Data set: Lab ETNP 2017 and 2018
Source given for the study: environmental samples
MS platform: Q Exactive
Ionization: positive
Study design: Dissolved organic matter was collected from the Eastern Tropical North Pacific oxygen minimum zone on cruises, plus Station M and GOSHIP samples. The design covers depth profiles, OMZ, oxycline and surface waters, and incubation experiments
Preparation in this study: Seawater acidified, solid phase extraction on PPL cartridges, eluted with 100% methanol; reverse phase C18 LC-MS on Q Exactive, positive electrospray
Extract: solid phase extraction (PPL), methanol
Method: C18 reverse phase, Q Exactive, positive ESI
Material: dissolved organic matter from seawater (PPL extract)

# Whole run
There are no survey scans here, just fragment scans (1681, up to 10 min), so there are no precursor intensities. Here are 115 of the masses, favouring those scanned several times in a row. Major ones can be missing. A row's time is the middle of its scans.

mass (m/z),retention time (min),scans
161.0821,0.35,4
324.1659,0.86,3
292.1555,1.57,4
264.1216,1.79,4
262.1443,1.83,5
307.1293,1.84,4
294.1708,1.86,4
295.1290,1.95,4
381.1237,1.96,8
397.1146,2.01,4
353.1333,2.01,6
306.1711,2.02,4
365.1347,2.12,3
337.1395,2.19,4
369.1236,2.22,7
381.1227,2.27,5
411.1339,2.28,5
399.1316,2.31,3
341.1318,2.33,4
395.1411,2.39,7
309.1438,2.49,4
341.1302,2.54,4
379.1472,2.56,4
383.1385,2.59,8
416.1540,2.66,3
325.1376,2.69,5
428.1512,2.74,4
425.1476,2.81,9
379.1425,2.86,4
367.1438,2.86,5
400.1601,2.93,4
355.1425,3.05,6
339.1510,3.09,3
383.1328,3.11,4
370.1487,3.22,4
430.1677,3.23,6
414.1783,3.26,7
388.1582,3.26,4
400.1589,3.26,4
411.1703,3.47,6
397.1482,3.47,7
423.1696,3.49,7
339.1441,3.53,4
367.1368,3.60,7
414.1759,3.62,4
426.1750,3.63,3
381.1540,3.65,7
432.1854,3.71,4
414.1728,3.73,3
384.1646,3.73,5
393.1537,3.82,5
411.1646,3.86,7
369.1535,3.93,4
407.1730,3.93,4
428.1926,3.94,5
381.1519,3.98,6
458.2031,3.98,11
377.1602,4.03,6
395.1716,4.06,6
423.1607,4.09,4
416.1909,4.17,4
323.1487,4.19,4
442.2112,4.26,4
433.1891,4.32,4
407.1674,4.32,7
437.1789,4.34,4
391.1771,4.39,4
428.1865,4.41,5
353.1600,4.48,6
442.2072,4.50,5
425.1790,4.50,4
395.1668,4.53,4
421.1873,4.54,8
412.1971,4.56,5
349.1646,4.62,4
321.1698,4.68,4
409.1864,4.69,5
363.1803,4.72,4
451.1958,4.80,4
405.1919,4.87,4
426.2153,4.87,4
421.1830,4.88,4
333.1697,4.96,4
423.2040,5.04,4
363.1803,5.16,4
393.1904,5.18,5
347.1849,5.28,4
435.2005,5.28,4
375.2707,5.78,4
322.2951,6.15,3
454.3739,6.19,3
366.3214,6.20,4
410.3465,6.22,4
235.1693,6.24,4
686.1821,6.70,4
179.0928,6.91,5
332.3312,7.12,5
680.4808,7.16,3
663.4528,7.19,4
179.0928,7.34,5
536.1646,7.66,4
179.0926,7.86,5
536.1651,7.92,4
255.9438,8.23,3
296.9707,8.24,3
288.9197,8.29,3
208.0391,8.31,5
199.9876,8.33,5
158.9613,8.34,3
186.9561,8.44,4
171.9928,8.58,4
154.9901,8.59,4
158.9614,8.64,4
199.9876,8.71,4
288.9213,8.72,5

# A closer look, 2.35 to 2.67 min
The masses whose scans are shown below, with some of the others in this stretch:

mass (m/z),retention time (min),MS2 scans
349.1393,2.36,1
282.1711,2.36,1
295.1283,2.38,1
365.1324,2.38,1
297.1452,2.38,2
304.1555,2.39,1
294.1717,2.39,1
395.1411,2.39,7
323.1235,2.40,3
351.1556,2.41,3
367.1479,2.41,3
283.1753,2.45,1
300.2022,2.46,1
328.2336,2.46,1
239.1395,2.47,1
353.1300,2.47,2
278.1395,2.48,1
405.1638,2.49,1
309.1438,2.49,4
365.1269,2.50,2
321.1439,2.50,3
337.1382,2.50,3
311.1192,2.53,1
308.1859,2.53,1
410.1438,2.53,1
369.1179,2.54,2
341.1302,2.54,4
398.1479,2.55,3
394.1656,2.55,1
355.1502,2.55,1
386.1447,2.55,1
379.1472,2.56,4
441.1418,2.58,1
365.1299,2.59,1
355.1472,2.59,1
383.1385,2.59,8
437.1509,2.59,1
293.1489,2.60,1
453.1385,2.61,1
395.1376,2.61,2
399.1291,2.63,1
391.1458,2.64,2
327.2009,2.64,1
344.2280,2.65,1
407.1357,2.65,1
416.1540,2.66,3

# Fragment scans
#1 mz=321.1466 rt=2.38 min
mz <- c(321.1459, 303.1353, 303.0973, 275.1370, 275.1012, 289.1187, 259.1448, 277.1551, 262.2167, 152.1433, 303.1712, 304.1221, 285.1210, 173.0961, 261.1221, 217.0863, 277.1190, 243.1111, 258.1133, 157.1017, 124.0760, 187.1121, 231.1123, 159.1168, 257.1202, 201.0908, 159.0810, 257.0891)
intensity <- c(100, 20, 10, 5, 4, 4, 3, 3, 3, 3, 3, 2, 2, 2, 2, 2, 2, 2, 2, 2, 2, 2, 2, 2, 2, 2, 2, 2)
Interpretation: Neutral losses: H2O to 303.1353. Low-mass fragments fit 159.1168 C12H15+, 157.1017 C12H13+, 152.1433 C10H18N+, 124.0760 C7H10NO+.

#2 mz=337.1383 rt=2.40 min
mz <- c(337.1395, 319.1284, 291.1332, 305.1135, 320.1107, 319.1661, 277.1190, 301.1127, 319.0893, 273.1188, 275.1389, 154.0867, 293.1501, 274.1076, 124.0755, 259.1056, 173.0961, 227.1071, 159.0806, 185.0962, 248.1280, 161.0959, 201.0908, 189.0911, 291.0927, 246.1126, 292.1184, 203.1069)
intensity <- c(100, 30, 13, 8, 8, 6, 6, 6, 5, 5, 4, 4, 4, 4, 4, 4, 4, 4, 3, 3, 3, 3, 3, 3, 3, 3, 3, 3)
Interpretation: Best ion formula, uncertain: C16H21N2O6+. Confidence 0.90.
Fragment ions:
  124.0755: C7H10NO+
  154.0867: C8H12NO2+ (C8H9NO4 lost)
  159.0806: C11H11O+ (C5H10N2O5 lost)
  161.0959: C11H13O+ (C5H8N2O5 lost)
  173.0961: C12H13O+ (C4H8N2O5 lost)
  185.0962: C13H13O+ (C3H8N2O5 lost)
  189.0911: C12H13O2+ (C4H8N2O4 lost)
  201.0908: C13H13O2+ (C3H8N2O4 lost)
  203.1069: C13H15O2+ (C3H6N2O4 lost)
  227.1071: C15H15O2+ (CH6N2O4 lost)
  246.1126: C14H16NO3+ (C2H5NO3 lost)
  248.1280: C14H18NO3+ (C2H3NO3 lost)
  259.1056: C11H17NO6+•
  274.1076: C15H16NO4+ (CH5NO2 lost)
  275.1389: C15H19N2O3+ (CH2O3 lost)
  277.1190: C14H17N2O4+ (C2H4O2 lost)
  291.1332: C15H19N2O4+ (CH2O2 lost)
  292.1184: C15H18NO5+ (CH3NO lost)
  293.1501: C15H21N2O4+ (CO2 lost)
  305.1135: C15H17N2O5+ (CH4O lost)
  319.1284: C16H19N2O5+ (H2O lost)
  337.1395: C16H21N2O6+ (precursor)

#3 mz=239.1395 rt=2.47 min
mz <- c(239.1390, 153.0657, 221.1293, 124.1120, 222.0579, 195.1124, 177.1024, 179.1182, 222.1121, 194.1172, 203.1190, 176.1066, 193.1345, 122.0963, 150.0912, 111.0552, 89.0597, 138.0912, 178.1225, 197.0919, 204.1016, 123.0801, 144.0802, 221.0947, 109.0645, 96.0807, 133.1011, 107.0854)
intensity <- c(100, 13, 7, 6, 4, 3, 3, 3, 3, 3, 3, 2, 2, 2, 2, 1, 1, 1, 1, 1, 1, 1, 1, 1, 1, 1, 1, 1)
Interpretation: Ion C12H19N2O3+, likely [M+H]+ of C12H18N2O3; structure open. Confidence 0.77.
Fragment ions:
  96.0807: C6H10N+ (C6H9NO3 lost)
  107.0854: C8H11+ (C4H8N2O3 lost)
  109.0645: C7H9O+ (C5H10N2O2 lost)
  111.0552: C5H7N2O+ (C7H12O2 lost)
  122.0963: C8H12N+ (C4H7NO3 lost)
  123.0801: C8H11O+ (C4H8N2O2 lost)
  124.1120: C8H14N+ (C4H5NO3 lost)
  133.1011: C10H13+ (C2H6N2O3 lost)
  138.0912: C8H12NO+ (C4H7NO2 lost)
  144.0802: C10H10N+
  150.0912: C9H12NO+ (C3H7NO2 lost)
  153.0657: C7H9N2O2+ (C5H10O lost)
  176.1066: C11H14NO+ (CH5NO2 lost)
  177.1024: C10H13N2O+ (C2H6O2 lost)
  178.1225: C11H16NO+ (CH3NO2 lost)
  179.1182: C10H15N2O+ (C2H4O2 lost)
  193.1345: C11H17N2O+ (CH2O2 lost)
  194.1172: C11H16NO2+ (CH3NO lost)
  195.1124: C10H15N2O2+ (C2H4O lost)
  197.0919: C9H13N2O3+ (C3H6 lost)
  204.1016: C12H14NO2+ (H2O + NH3 lost)
  221.1293: C12H17N2O2+ (H2O lost)
  222.1121: C12H16NO3+ (NH3 lost)
  239.1390: C12H19N2O3+ (precursor)

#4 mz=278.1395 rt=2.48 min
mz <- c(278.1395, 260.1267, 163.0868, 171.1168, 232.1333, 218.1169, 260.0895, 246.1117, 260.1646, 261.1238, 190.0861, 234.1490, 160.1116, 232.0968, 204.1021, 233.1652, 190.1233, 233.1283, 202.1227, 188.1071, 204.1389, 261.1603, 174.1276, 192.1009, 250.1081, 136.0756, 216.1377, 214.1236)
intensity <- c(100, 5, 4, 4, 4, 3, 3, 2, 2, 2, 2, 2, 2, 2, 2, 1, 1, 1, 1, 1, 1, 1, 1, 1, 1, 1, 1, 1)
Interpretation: Ion C15H20NO4+, likely [M+H]+ of C15H19NO4; structure open. Confidence 0.78.
Fragment ions:
  136.0756: C8H10NO+ (C7H10O3 lost)
  160.1116: C11H14N+ (C4H6O4 lost)
  171.1168: C13H15+ (C2H5NO4 lost)
  174.1276: C12H16N+ (C3H4O4 lost)
  188.1071: C12H14NO+ (C3H6O3 lost)
  190.0861: C11H12NO2+ (C4H8O2 lost)
  190.1233: C12H16NO+ (C3H4O3 lost)
  192.1009: C11H14NO2+ (C4H6O2 lost)
  202.1227: C13H16NO+ (C2H4O3 lost)
  204.1021: C12H14NO2+ (C3H6O2 lost)
  204.1389: C13H18NO+ (C2H2O3 lost)
  214.1236: C14H16NO+ (CH2O2 + H2O lost)
  216.1377: C14H18NO+ (CH2O3 lost)
  218.1169: C13H16NO2+ (C2H4O2 lost)
  232.0968: C13H14NO3+ (C2H6O lost)
  232.1333: C14H18NO2+ (CH2O2 lost)
  234.1490: C14H20NO2+ (CO2 lost)
  246.1117: C14H16NO3+ (CH4O lost)
  250.1081: C13H16NO4+ (C2H4 lost)
  278.1395: C15H20NO4+ (precursor)

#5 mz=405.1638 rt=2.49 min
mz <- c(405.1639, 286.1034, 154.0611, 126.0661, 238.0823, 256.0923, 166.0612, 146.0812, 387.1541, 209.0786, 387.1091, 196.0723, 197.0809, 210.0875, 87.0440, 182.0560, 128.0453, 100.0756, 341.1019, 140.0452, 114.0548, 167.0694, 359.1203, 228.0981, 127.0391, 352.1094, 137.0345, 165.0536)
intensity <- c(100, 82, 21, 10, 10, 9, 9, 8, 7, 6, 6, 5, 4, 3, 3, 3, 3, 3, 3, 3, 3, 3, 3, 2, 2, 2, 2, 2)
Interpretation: Low-mass fragments fit 154.0611 C6H8N3O2+, 146.0812 C6H12NO3+, 126.0661 C5H8N3O+.

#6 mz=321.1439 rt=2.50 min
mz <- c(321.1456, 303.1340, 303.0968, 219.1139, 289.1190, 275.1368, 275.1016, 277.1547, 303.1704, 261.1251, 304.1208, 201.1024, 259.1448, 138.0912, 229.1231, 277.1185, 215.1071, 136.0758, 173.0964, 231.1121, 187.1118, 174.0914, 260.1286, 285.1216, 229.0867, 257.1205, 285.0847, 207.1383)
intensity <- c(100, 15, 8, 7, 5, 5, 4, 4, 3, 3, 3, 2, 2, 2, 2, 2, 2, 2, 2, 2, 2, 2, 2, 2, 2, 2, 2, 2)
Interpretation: Best ion formula, uncertain: C16H21N2O5+. Confidence 0.88.
Candidates for C16H22N2O6 [M+H-H2O]+, with the chance of each:
  Pyriferine b, C=C1CCC(OC)C(=O)C1=C(O)C1(C)NC(=O)CCC(N)C(=O)O1 0.12
  other 0.88
Fragment ions:
  136.0758: C8H10NO+ (C8H11NO4 lost)
  138.0912: C8H12NO+ (C8H9NO4 lost)
  173.0964: C12H13O+ (C4H8N2O4 lost)
  174.0914: C11H12NO+ (C5H9NO4 lost)
  187.1118: C13H15O+ (C3H6N2O4 lost)
  201.1024: C12H13N2O+ (C4H8O4 lost)
  207.1383: C13H19O2+ (C3H2N2O3 lost)
  215.1071: C14H15O2+ (C2H6N2O3 lost)
  229.0867: C14H13O3+ (C2H8N2O2 lost)
  229.1231: C15H17O2+ (CH4N2O3 lost)
  231.1121: C13H15N2O2+ (C3H6O3 lost)
  259.1448: C15H19N2O2+ (CH2O3 lost)
  260.1286: C15H18NO3+ (CH3NO2 lost)
  277.1185: C14H17N2O4+ (C2H4O lost)
  277.1547: C15H21N2O3+ (CO2 lost)
  289.1190: C15H17N2O4+ (CH4O lost)
  303.1340: C16H19N2O4+ (H2O lost)
  321.1456: C16H21N2O5+ (precursor)

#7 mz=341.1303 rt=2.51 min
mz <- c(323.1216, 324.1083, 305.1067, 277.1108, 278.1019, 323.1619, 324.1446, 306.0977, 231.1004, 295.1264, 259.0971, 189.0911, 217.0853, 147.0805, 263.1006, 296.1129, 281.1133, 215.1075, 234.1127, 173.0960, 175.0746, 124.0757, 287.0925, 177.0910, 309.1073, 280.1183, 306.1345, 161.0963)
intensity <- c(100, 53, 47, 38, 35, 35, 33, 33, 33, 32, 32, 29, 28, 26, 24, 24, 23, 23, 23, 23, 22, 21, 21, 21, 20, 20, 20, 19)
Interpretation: Low-mass fragments fit 124.0757 C7H10NO+.

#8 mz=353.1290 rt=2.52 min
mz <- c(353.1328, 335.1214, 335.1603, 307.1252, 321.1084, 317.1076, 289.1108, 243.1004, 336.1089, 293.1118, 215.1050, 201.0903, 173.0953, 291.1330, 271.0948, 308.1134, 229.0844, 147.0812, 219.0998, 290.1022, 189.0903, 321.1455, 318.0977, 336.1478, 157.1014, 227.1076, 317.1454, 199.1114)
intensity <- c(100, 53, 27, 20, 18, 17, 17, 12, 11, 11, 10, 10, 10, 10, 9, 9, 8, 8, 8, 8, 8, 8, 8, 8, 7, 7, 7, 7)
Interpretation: Likely metal adduct ion. Confidence 0.63.

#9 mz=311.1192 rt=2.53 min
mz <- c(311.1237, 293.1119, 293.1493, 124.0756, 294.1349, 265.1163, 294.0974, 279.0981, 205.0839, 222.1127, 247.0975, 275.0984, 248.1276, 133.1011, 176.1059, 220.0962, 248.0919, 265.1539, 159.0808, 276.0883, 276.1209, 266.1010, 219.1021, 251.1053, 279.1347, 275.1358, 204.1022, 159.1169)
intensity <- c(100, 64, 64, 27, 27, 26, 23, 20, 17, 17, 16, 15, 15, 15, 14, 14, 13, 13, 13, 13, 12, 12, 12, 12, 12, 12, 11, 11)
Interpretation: Neutral losses: 2 H2O to 275.0984. Low-mass fragments fit 159.1169 C12H15+, 133.1011 C10H13+.

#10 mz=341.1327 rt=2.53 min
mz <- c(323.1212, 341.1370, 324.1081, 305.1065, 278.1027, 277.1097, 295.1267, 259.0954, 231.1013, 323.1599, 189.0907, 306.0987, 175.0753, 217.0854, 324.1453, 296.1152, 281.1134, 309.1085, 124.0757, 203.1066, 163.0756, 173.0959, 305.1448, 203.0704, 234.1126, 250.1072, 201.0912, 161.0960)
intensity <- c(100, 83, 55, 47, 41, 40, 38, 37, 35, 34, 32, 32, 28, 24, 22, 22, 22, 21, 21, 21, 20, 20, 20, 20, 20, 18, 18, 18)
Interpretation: The ion is C15H21N2O7+. Confidence 0.95.
Fragment ions:
  124.0757: C7H10NO+
  161.0960: C11H13O+ (C4H8N2O6 lost)
  163.0756: C10H11O2+ (C5H10N2O5 lost)
  173.0959: C12H13O+ (C3H8N2O6 lost)
  175.0753: C11H11O2+ (C4H10N2O5 lost)
  189.0907: C12H13O2+ (C3H8N2O5 lost)
  201.0912: C13H13O2+ (C2H8N2O5 lost)
  203.0704: C12H11O3+ (C3H10N2O4 lost)
  203.1066: C13H15O2+ (C2H6N2O5 lost)
  217.0854: C13H13O3+ (C2H8N2O4 lost)
  231.1013: C14H15O3+ (CH6N2O4 lost)
  234.1126: C13H16NO3+ (C2H5NO4 lost)
  250.1072: C13H16NO4+ (C2H5NO3 lost)
  278.1027: C14H16NO5+ (CH5NO2 lost)
  281.1134: C13H17N2O5+ (C2H4O2 lost)
  309.1085: C14H17N2O6+ (CH4O lost)
  324.1081: C15H18NO7+ (NH3 lost)
  341.1370: C15H21N2O7+ (precursor)

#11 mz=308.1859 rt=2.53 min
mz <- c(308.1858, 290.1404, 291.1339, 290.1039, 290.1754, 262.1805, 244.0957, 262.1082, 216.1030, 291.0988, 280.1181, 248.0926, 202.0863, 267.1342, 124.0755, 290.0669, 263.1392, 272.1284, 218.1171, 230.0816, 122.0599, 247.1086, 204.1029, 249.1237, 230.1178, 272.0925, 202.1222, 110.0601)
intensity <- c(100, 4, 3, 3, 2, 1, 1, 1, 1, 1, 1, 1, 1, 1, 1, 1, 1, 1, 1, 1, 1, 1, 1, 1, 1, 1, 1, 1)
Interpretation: Best ion formula, uncertain: C17H26NO4+.

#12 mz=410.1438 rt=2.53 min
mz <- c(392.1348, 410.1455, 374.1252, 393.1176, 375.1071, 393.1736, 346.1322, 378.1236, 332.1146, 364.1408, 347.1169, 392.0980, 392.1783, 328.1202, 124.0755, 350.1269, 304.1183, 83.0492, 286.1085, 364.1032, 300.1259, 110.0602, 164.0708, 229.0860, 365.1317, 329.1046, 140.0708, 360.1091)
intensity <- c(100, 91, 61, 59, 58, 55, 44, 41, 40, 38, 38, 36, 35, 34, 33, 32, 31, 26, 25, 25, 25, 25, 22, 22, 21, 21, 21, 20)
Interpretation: Best ion formula, uncertain: C19H24NO9+.

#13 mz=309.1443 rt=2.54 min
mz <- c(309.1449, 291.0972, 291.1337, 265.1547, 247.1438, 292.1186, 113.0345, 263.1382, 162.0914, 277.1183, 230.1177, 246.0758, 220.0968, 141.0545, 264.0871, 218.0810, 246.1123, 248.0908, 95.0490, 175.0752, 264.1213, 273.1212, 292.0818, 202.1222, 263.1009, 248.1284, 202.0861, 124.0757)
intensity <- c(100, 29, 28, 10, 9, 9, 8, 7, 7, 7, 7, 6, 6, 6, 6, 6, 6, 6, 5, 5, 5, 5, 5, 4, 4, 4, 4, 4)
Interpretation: The ion is C15H21N2O5+. Confidence 0.99.
Fragment ions:
  95.0490: C6H7O+
  113.0345: C4H5N2O2+ (C11H16O3 lost)
  124.0757: C7H10NO+ (C8H11NO4 lost)
  141.0545: C7H9O3+ (C8H12N2O2 lost)
  162.0914: C10H12NO+ (C5H9NO4 lost)
  175.0752: C11H11O2+ (C4H10N2O3 lost)
  202.0861: C12H12NO2+ (C3H9NO3 lost)
  202.1222: C13H16NO+ (C2H5NO4 lost)
  218.0810: C12H12NO3+ (C3H9NO2 lost)
  220.0968: C12H14NO3+ (C3H7NO2 lost)
  230.1177: C14H16NO2+ (CH5NO3 lost)
  246.0758: C13H12NO4+
  246.1123: C14H16NO3+ (CH5NO2 lost)
  247.1438: C14H19N2O2+ (CH2O3 lost)
  248.0908: C13H14NO4+ (C2H7NO lost)
  248.1284: C14H18NO3+ (CH3NO2 lost)
  263.1382: C14H19N2O3+ (CH2O2 lost)
  264.0871: C13H14NO5+ (C2H7N lost)
  265.1547: C14H21N2O3+ (CO2 lost)
  277.1183: C14H17N2O4+ (CH4O lost)
  291.1337: C15H19N2O4+ (H2O lost)
  292.1186: C15H18NO5+ (NH3 lost)
  309.1449: C15H21N2O5+ (precursor)

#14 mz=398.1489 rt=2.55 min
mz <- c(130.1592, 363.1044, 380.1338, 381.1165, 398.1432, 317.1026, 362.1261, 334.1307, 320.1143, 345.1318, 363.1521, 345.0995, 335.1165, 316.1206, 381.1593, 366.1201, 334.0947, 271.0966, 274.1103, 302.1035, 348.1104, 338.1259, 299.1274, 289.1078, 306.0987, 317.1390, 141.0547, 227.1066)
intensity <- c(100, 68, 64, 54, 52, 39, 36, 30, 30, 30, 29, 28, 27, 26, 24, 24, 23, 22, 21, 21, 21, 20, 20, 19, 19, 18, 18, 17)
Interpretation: Low-mass fragments fit 141.0547 C7H9O3+, 130.1592 C8H20N+.

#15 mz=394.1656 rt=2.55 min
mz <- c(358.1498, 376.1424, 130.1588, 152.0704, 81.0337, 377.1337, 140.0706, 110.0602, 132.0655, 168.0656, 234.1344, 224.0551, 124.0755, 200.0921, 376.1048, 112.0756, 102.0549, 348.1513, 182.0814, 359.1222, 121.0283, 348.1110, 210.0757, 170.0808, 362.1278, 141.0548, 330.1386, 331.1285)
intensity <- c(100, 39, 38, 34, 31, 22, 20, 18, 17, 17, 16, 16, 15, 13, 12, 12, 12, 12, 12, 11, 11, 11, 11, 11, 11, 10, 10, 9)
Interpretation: Low-mass fragments fit 170.0808 C8H12NO3+, 168.0656 C8H10NO3+, 152.0704 C8H10NO2+, 141.0548 C7H9O3+, 140.0706 C7H10NO2+, 132.0655 C5H10NO3+, 130.1588 C8H20N+, 124.0755 C7H10NO+, 112.0756 C6H10NO+, 110.0602 C6H8NO+, 102.0549 C4H8NO2+, 81.0337 C5H5O+.

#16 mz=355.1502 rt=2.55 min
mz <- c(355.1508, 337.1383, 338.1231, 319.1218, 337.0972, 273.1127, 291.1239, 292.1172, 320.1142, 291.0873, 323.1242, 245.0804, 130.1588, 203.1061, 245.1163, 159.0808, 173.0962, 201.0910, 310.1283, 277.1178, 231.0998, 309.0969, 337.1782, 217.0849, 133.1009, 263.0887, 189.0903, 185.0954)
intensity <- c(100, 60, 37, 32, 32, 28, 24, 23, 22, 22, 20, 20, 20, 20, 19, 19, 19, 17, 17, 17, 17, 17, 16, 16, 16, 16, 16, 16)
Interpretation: Best ion formula, uncertain: C16H23N2O7+. This ion alone may not settle the call. Confidence 0.82.
Fragment ions:
  133.1009: C10H13+
  159.0808: C11H11O+ (C5H12N2O6 lost)
  173.0962: C12H13O+ (C4H10N2O6 lost)
  185.0954: C13H13O+ (C3H10N2O6 lost)
  189.0903: C12H13O2+ (C4H10N2O5 lost)
  201.0910: C13H13O2+ (C3H10N2O5 lost)
  203.1061: C13H15O2+ (C3H8N2O5 lost)
  245.0804: C14H13O4+
  245.1163: C15H17O3+ (CH6N2O4 lost)
  277.1178: C14H17N2O4+ (C2H6O3 lost)
  291.0873: C15H15O6+
  292.1172: C15H18NO5+ (CH5NO2 lost)
  309.0969: C15H17O7+ (CH6N2 lost)
  310.1283: C15H20NO6+ (CH3NO lost)
  323.1242: C15H19N2O6+ (CH4O lost)
  337.1383: C16H21N2O6+ (H2O lost)
  338.1231: C16H20NO7+ (NH3 lost)
  355.1508: C16H23N2O7+ (precursor)

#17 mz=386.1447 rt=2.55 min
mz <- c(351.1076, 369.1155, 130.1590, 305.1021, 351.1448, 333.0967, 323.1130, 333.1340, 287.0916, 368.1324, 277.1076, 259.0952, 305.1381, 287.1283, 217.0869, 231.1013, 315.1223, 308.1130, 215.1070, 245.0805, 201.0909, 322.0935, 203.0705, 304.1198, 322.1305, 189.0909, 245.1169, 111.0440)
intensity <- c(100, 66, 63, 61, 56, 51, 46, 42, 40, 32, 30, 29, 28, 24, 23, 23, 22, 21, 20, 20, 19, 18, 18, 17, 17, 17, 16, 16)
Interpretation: Neutral losses: H2O + NH3 to 351.1076. Low-mass fragments fit 130.1590 C8H20N+, 111.0440 C6H7O2+.

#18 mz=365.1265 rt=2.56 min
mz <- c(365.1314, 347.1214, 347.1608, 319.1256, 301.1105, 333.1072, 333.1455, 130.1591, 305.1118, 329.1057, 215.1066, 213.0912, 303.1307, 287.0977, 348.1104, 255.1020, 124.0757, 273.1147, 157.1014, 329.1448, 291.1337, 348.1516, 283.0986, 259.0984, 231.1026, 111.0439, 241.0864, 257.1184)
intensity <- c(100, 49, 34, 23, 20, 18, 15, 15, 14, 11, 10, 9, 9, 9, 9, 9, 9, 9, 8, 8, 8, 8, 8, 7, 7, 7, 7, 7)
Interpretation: Neutral losses: 2 H2O to 329.1057, CH2O2 + H2O to 301.1105. Low-mass fragments fit 157.1014 C12H13+, 130.1591 C8H20N+, 124.0757 C7H10NO+, 111.0439 C6H7O2+.

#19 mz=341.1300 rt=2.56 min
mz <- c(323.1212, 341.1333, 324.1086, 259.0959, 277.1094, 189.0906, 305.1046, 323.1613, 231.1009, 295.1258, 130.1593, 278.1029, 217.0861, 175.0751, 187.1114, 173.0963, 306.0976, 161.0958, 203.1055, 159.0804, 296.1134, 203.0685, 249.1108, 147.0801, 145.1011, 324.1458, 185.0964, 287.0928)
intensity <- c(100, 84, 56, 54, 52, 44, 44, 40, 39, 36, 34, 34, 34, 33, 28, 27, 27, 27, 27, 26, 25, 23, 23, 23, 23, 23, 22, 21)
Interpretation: Neutral losses: CH2O2 to 295.1258. Low-mass fragments fit 145.1011 C11H13+, 130.1593 C8H20N+.

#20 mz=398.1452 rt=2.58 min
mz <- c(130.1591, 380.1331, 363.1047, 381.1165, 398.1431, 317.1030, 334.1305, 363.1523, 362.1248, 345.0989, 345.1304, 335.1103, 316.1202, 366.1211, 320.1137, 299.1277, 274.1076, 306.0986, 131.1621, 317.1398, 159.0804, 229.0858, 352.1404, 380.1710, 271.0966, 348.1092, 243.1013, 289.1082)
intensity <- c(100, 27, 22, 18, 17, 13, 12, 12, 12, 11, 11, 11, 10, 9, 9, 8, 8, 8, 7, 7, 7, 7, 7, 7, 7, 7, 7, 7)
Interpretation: The ion is C18H24NO9+.

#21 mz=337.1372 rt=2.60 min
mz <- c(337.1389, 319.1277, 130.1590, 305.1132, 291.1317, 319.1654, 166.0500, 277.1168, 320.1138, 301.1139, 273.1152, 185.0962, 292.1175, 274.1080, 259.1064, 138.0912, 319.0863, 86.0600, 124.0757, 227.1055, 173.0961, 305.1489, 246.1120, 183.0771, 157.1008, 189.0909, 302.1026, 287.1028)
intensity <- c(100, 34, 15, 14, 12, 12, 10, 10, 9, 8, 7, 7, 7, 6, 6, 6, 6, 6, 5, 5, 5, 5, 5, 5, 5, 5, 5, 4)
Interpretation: Neutral losses: H2O to 319.1277, CH2O2 to 291.1317, C2H4O2 to 277.1168. Low-mass fragments fit 157.1008 C12H13+, 138.0912 C8H12NO+, 130.1590 C8H20N+, 124.0757 C7H10NO+, 86.0600 C4H8NO+.

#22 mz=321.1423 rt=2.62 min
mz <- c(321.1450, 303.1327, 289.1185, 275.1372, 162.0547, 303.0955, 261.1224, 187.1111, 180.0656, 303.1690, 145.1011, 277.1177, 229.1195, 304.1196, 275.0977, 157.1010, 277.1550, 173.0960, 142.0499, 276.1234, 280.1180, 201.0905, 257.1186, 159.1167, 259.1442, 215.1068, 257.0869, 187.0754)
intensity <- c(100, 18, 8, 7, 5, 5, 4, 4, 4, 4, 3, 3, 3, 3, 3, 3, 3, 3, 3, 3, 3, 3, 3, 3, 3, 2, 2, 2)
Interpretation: Neutral losses: H2O to 303.1327, CH2O2 to 275.1372, C2H4O2 to 261.1224. Low-mass fragments fit 157.1010 C12H13+, 142.0499 C6H8NO3+.

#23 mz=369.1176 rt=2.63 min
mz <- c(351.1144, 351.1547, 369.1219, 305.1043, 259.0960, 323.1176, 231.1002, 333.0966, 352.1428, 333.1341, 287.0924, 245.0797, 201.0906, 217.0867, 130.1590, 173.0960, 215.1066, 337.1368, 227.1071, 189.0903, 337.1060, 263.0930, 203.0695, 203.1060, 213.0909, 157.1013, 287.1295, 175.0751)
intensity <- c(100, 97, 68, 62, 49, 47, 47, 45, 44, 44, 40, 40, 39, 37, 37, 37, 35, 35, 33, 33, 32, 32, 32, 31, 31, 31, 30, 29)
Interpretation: Neutral losses: 2 H2O to 333.0966. Low-mass fragments fit 157.1013 C12H13+, 130.1590 C8H20N+.

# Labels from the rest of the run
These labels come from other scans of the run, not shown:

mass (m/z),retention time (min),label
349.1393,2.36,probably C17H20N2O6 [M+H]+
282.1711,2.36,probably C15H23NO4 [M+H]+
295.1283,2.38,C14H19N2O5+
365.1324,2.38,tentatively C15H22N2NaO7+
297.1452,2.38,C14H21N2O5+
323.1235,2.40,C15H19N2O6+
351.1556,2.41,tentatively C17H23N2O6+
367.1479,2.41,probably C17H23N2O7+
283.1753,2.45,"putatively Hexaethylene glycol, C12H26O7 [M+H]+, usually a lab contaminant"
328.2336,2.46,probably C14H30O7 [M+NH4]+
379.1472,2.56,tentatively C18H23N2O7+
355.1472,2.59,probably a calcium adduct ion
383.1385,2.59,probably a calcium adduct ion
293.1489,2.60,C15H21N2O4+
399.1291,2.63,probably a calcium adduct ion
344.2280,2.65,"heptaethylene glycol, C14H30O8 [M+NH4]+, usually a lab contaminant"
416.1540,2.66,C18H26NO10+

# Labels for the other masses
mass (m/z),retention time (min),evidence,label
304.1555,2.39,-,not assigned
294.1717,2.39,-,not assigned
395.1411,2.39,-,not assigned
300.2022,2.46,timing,"probably [M+NH4]+ of the molecule that gives 283.1753 (putatively Hexaethylene glycol), usually a lab contaminant"
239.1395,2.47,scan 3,probably C12H18N2O3 [M+H]+
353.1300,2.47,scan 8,probably a metal adduct ion
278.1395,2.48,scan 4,probably C15H19NO4 [M+H]+
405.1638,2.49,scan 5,not assigned
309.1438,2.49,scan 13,C15H21N2O5+
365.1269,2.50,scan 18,not assigned
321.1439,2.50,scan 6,tentatively C16H21N2O5+
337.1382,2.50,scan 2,tentatively C16H21N2O6+
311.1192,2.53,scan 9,not assigned
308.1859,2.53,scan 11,tentatively C17H26NO4+
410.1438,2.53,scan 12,tentatively C19H24NO9+
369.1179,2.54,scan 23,not assigned
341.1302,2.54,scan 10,C15H21N2O7+
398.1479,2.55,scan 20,probably C18H24NO9+
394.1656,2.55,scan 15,not assigned
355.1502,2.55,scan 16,tentatively C16H23N2O7+
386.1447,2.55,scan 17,not assigned
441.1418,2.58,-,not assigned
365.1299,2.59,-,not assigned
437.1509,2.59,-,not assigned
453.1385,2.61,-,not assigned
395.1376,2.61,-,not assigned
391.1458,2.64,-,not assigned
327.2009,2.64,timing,"probably [M+H]+ of the molecule that gives 344.2280 (heptaethylene glycol), usually a lab contaminant"
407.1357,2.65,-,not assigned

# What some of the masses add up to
- At 2.45 min, 2 masses probably come from one molecule, putatively Hexaethylene glycol (C12H26O7), usually a lab contaminant: 283.1753 [M+H]+ and 300.2022 [M+NH4]+.
- At 2.65 min, 2 masses probably come from one molecule, heptaethylene glycol (C14H30O8), usually a lab contaminant: 344.2280 [M+NH4]+ and 327.2009 [M+H]+.